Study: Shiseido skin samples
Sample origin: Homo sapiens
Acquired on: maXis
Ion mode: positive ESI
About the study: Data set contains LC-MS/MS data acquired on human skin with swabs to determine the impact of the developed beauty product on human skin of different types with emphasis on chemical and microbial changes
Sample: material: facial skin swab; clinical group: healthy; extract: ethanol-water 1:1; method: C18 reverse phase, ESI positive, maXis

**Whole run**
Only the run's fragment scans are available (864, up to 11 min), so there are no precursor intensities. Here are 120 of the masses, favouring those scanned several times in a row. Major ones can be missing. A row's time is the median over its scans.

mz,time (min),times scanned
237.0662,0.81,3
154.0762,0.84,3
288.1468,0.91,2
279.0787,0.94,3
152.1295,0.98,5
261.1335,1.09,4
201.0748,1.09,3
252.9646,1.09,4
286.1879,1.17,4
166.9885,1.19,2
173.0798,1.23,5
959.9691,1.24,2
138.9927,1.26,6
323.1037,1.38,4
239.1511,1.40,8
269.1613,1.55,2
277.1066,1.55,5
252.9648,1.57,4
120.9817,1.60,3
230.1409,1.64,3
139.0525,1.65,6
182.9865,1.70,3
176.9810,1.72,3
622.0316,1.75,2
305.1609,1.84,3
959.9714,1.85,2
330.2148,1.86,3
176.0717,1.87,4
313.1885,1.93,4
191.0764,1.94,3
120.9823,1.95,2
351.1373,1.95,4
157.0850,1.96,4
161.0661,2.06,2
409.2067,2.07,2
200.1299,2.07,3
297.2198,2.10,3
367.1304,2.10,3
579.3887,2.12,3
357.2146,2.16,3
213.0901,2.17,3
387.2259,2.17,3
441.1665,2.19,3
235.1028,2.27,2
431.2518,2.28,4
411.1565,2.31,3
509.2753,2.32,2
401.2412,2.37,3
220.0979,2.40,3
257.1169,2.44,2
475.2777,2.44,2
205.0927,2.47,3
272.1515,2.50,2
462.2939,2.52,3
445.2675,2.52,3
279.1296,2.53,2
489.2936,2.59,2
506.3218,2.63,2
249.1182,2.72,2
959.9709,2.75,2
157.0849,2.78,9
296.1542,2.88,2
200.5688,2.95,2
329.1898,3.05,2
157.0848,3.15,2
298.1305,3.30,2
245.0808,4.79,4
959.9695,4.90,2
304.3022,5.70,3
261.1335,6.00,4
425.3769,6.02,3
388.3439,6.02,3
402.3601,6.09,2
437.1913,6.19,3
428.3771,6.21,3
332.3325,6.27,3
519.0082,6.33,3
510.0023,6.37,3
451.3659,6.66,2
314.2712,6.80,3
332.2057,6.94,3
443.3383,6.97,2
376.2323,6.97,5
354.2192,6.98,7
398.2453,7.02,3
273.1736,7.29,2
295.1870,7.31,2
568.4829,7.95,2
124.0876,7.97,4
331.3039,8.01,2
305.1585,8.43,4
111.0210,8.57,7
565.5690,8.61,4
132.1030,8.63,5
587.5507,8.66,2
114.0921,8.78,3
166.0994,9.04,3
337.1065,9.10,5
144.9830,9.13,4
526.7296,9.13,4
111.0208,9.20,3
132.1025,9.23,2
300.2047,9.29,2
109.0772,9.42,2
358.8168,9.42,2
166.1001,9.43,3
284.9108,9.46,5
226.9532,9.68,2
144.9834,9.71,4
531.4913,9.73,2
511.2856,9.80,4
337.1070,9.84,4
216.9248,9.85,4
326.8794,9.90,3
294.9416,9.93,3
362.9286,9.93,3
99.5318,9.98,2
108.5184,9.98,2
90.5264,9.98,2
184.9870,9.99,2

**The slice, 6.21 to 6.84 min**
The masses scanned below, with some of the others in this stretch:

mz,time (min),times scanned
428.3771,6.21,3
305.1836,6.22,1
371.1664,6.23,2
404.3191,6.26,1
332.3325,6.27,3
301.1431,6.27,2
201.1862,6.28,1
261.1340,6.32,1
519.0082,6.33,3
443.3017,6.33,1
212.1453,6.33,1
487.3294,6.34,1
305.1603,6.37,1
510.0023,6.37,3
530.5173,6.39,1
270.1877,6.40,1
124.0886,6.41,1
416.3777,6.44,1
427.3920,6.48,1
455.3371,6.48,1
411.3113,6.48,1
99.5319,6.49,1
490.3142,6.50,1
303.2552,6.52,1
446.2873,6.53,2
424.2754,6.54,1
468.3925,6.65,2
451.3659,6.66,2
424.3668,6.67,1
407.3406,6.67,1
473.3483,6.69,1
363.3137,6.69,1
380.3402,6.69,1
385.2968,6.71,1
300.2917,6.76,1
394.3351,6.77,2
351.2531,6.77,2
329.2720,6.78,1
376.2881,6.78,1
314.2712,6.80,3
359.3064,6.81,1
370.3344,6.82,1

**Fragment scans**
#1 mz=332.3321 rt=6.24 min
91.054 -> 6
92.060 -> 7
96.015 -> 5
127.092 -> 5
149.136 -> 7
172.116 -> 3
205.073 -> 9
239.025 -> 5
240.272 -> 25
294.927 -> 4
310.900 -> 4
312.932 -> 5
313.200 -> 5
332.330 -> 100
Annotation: [M]+ of C23H42N; probably Benzyl-dimethyl-tetradecylammonium, CCCCCCCCCCCCCC[N+](C)(C)Cc1ccccc1 or a near isomer.

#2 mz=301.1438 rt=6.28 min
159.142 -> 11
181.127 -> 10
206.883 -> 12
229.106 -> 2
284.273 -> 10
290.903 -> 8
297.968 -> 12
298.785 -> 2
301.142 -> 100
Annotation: Ion formula probably C16H22NaO4+. Another ion of the same compound would help confirm this.

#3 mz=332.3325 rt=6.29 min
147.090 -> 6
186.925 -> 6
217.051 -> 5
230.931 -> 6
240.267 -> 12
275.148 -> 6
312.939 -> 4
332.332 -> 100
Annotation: Tentatively Benzyl-dimethyl-tetradecylammonium, CCCCCCCCCCCCCC[N+](C)(C)Cc1ccccc1 or a related isomer (C23H42N, [M]+).

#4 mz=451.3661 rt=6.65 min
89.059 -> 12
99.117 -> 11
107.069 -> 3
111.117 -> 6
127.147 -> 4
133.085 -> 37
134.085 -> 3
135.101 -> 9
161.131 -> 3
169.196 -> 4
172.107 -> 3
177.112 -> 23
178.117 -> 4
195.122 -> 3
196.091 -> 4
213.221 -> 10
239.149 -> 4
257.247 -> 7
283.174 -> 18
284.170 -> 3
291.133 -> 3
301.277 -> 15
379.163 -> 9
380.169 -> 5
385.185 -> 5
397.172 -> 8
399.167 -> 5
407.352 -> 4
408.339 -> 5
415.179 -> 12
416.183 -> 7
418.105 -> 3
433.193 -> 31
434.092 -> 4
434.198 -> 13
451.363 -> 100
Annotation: Ion formula probably C24H51O7+. (p = 0.58).
Fragment ions: 99.117 = C7H15+; 107.069 = C4H11O3+; 111.117 = C8H15+; 127.147 = C9H19+; 135.101 = C6H15O3+; 161.131 = C12H17+; 169.196 = C12H25+; 195.122 = C8H19O5+; 213.221 = C14H29O+; 239.149 = C10H23O6+; 257.247 = C16H33O2+; 283.174 = C12H27O7+; 301.277 = C18H37O3+; 451.363 = C24H51O7+ (precursor)
Ranked candidates for C24H50O7 [M+H]+: Hexaethylene glycol monododecyl ether, CCCCCCCCCCCCOCCOCCOCCOCCOCCOCCO 0.38; other 0.62

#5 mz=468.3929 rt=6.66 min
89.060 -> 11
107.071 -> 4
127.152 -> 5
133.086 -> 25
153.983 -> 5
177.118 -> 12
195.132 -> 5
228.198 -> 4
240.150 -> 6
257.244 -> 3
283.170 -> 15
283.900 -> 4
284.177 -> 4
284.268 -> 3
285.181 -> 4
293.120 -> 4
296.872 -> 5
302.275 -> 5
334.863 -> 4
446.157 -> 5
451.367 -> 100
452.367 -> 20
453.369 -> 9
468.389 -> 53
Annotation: Ion C24H54NO7+, likely [M+NH4]+ of C24H50O7; structure open. (p = 0.88). Likely class: Organooxygen compounds. This scan alone may not settle the call.
Fragment ions: 451.367 = C24H51O7+ (NH3 lost); 468.389 = C24H54NO7+ (precursor)
Ranked candidates for C24H50O7 [M+NH4]+: Hexaethylene glycol monododecyl ether, CCCCCCCCCCCCOCCOCCOCCOCCOCCOCCO 0.36; CCCCCCCCCCC(C)OCCOCCOCCOCCOCCOCCO (in silico) 0.03; CCCCCCCC(CCCC)OCCOCCOCCOCCOCCOCCO 0.03; other 0.58

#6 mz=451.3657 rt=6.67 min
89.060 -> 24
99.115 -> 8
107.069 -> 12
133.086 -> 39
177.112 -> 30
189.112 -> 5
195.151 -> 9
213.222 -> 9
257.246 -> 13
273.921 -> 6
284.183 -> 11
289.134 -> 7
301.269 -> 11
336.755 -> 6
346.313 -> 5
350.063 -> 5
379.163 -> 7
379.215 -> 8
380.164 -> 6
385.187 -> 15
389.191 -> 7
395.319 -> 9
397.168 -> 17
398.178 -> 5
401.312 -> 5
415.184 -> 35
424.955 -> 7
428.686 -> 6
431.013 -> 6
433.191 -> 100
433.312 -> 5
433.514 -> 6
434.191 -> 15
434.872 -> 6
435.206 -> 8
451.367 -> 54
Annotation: Comes out with scan 5, and the two masses fit one molecule, C24H50O7, as [M+NH4]+ there and [M+H]+ here. That would make the ion C24H51O7+.

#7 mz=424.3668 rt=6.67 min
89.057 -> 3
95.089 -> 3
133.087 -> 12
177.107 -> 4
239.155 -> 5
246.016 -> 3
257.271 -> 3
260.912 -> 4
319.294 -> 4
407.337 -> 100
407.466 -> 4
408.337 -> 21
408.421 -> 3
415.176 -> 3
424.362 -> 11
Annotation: Ion formula probably C22H50NO6+. Another ion of the same compound would help confirm this. (p = 0.79).
Fragment ions: 407.337 = C22H47O6+ (NH3 lost); 424.362 = C22H50NO6+ (precursor)

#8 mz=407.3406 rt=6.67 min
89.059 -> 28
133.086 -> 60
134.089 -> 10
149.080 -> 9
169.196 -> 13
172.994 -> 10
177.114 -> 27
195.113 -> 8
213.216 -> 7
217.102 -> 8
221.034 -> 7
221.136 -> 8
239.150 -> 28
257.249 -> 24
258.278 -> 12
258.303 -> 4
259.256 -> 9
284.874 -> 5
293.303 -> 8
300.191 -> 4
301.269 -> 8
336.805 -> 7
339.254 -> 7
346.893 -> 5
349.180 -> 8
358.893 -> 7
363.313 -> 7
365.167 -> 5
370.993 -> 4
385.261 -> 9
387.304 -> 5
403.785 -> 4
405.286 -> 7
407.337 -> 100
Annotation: Ion formula probably C22H47O6+. (p = 0.59). Likely class: Organooxygen compounds.
Fragment ions: 149.080 = C6H13O4+; 169.196 = C12H25+; 239.150 = C10H23O6+; 257.249 = C16H33O2+; 363.313 = C20H43O5+ (C2H4O lost); 407.337 = C22H47O6+ (precursor)
Ranked candidates for C22H46O6 [M+H]+: Laureth-5, CCCCCCCCCCCCOCCOCCOCCOCCOCCO 0.32; other 0.68

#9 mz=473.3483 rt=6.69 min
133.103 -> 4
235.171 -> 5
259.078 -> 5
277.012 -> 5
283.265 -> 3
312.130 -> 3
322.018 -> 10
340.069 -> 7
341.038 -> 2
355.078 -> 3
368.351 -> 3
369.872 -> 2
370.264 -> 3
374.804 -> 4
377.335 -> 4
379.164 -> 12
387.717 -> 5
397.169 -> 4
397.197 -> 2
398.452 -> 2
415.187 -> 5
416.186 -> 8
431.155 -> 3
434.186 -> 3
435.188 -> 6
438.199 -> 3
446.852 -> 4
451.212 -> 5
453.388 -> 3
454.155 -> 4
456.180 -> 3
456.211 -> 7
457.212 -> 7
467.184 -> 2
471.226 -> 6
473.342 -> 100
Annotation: Elutes with scan 5, and the two masses fit one molecule, C24H50O7, as [M+NH4]+ there and [M+Na]+ here. So this ion is probably C24H50NaO7+.

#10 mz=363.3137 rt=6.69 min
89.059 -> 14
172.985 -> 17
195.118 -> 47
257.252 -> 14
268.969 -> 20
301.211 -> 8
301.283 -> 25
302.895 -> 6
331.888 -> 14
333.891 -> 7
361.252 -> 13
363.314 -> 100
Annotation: Ion formula probably C20H43O5+. This scan alone may not settle the call.

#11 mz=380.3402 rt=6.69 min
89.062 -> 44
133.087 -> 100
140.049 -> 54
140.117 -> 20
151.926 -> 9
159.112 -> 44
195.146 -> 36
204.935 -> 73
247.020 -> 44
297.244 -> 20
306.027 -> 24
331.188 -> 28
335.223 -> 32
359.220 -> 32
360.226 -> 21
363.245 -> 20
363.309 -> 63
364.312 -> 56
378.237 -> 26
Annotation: Ion formula probably C20H46NO5+. This scan alone may not settle the call. Some main peaks are unassigned, so the spectrum may be mixed.

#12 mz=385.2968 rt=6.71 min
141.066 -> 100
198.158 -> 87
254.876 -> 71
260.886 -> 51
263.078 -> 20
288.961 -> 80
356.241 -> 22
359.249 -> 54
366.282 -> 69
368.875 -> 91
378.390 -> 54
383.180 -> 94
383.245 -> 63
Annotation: The ion is C20H42NaO5+. Another ion of the same compound would help confirm this.

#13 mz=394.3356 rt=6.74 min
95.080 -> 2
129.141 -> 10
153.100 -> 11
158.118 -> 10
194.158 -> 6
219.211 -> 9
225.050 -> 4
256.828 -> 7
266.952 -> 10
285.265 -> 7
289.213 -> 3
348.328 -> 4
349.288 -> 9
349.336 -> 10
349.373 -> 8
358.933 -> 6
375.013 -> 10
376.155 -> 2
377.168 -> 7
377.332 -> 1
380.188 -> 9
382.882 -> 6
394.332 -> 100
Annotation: Ion formula probably C24H44NO3+. This scan alone may not settle the call.

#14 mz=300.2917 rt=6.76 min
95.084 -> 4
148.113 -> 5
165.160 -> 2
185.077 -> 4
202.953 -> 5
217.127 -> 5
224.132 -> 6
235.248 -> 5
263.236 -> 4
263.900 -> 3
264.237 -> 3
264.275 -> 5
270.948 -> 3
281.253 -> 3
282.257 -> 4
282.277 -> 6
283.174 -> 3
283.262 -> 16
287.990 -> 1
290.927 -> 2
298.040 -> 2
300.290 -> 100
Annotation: Ion formula probably C18H38NO2+.

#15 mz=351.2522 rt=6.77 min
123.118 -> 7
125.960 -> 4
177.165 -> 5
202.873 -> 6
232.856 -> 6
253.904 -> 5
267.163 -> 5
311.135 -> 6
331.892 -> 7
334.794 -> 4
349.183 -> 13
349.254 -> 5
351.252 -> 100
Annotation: Ion formula probably C19H36NaO4+. Another ion of the same compound would help confirm this.

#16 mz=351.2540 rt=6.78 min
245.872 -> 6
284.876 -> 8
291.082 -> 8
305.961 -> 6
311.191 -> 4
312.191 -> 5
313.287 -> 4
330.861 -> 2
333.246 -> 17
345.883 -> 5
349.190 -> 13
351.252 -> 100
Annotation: The ion is C19H36NaO4+. Another ion of the same compound would help confirm this.

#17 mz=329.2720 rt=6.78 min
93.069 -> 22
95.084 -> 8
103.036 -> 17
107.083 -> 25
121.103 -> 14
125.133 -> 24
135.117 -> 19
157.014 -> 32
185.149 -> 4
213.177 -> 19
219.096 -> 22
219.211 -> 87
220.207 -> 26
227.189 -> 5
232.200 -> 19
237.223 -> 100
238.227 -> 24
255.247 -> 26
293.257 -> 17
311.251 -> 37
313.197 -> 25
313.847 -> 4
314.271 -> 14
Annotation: The ion is C19H37O4+. This scan alone may not settle the call.

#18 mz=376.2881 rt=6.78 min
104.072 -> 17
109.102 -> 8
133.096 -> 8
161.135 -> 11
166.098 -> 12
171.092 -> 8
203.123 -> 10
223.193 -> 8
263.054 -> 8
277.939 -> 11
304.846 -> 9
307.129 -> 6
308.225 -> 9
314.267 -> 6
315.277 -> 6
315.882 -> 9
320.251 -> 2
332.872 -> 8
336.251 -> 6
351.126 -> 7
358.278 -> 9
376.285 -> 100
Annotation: Losses from the precursor: H2O to 358.278, C5H8 to 308.225. Low-mass fragments fit 109.102 C8H13+, 104.072 C4H10NO2+.

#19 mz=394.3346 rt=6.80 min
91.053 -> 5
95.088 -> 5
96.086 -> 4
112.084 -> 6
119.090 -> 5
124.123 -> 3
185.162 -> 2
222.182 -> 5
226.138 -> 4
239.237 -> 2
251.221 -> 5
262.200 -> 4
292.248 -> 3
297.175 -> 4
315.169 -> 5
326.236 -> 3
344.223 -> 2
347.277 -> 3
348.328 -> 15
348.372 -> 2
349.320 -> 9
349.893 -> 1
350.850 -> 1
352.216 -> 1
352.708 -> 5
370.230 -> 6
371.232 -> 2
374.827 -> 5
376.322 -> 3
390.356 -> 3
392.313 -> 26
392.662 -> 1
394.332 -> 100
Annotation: Ion formula probably C24H44NO3+.

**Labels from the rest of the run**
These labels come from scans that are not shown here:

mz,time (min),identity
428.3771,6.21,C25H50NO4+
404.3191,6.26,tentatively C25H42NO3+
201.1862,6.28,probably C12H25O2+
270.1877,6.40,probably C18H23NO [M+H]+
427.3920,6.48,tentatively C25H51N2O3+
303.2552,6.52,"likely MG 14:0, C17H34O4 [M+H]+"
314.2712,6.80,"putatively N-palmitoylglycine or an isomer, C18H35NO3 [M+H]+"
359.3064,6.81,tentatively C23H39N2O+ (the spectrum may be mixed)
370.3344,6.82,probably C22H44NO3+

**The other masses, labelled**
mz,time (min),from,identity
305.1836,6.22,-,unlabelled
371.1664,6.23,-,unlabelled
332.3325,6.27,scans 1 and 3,"likely Benzyl-dimethyl-tetradecylammonium or an isomer, C23H42N [M]+, usually a lab contaminant"
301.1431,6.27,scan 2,tentatively C16H22NaO4+
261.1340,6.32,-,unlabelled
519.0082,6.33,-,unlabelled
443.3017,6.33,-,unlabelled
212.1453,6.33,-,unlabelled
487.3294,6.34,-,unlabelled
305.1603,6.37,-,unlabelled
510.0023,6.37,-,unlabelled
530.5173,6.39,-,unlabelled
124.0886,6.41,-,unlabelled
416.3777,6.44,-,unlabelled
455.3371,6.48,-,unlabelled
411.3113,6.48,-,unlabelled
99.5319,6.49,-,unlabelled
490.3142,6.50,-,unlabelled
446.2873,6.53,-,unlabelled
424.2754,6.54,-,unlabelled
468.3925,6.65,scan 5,probably C24H50O7 [M+NH4]+
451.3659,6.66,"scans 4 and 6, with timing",probably [M+H]+ of the molecule that gives 468.3925 (C24H50O7)
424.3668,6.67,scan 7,tentatively C22H50NO6+
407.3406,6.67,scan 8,tentatively C22H47O6+
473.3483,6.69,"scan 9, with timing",probably [M+Na]+ of the molecule that gives 468.3925 (C24H50O7)
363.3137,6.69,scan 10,tentatively C20H43O5+
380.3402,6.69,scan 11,tentatively C20H46NO5+ (the spectrum may be mixed)
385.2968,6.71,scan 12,probably C20H42NaO5+
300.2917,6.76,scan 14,tentatively C18H38NO2+
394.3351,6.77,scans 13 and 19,tentatively C24H44NO3+
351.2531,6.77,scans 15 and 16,tentatively C19H36NaO4+
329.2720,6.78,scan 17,probably C19H37O4+
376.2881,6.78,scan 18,unlabelled

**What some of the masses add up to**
- At 6.65 min, 3 masses probably come from one molecule, C24H50O7: 468.3925 [M+NH4]+, 451.3659 [M+H]+ and 473.3483 [M+Na]+.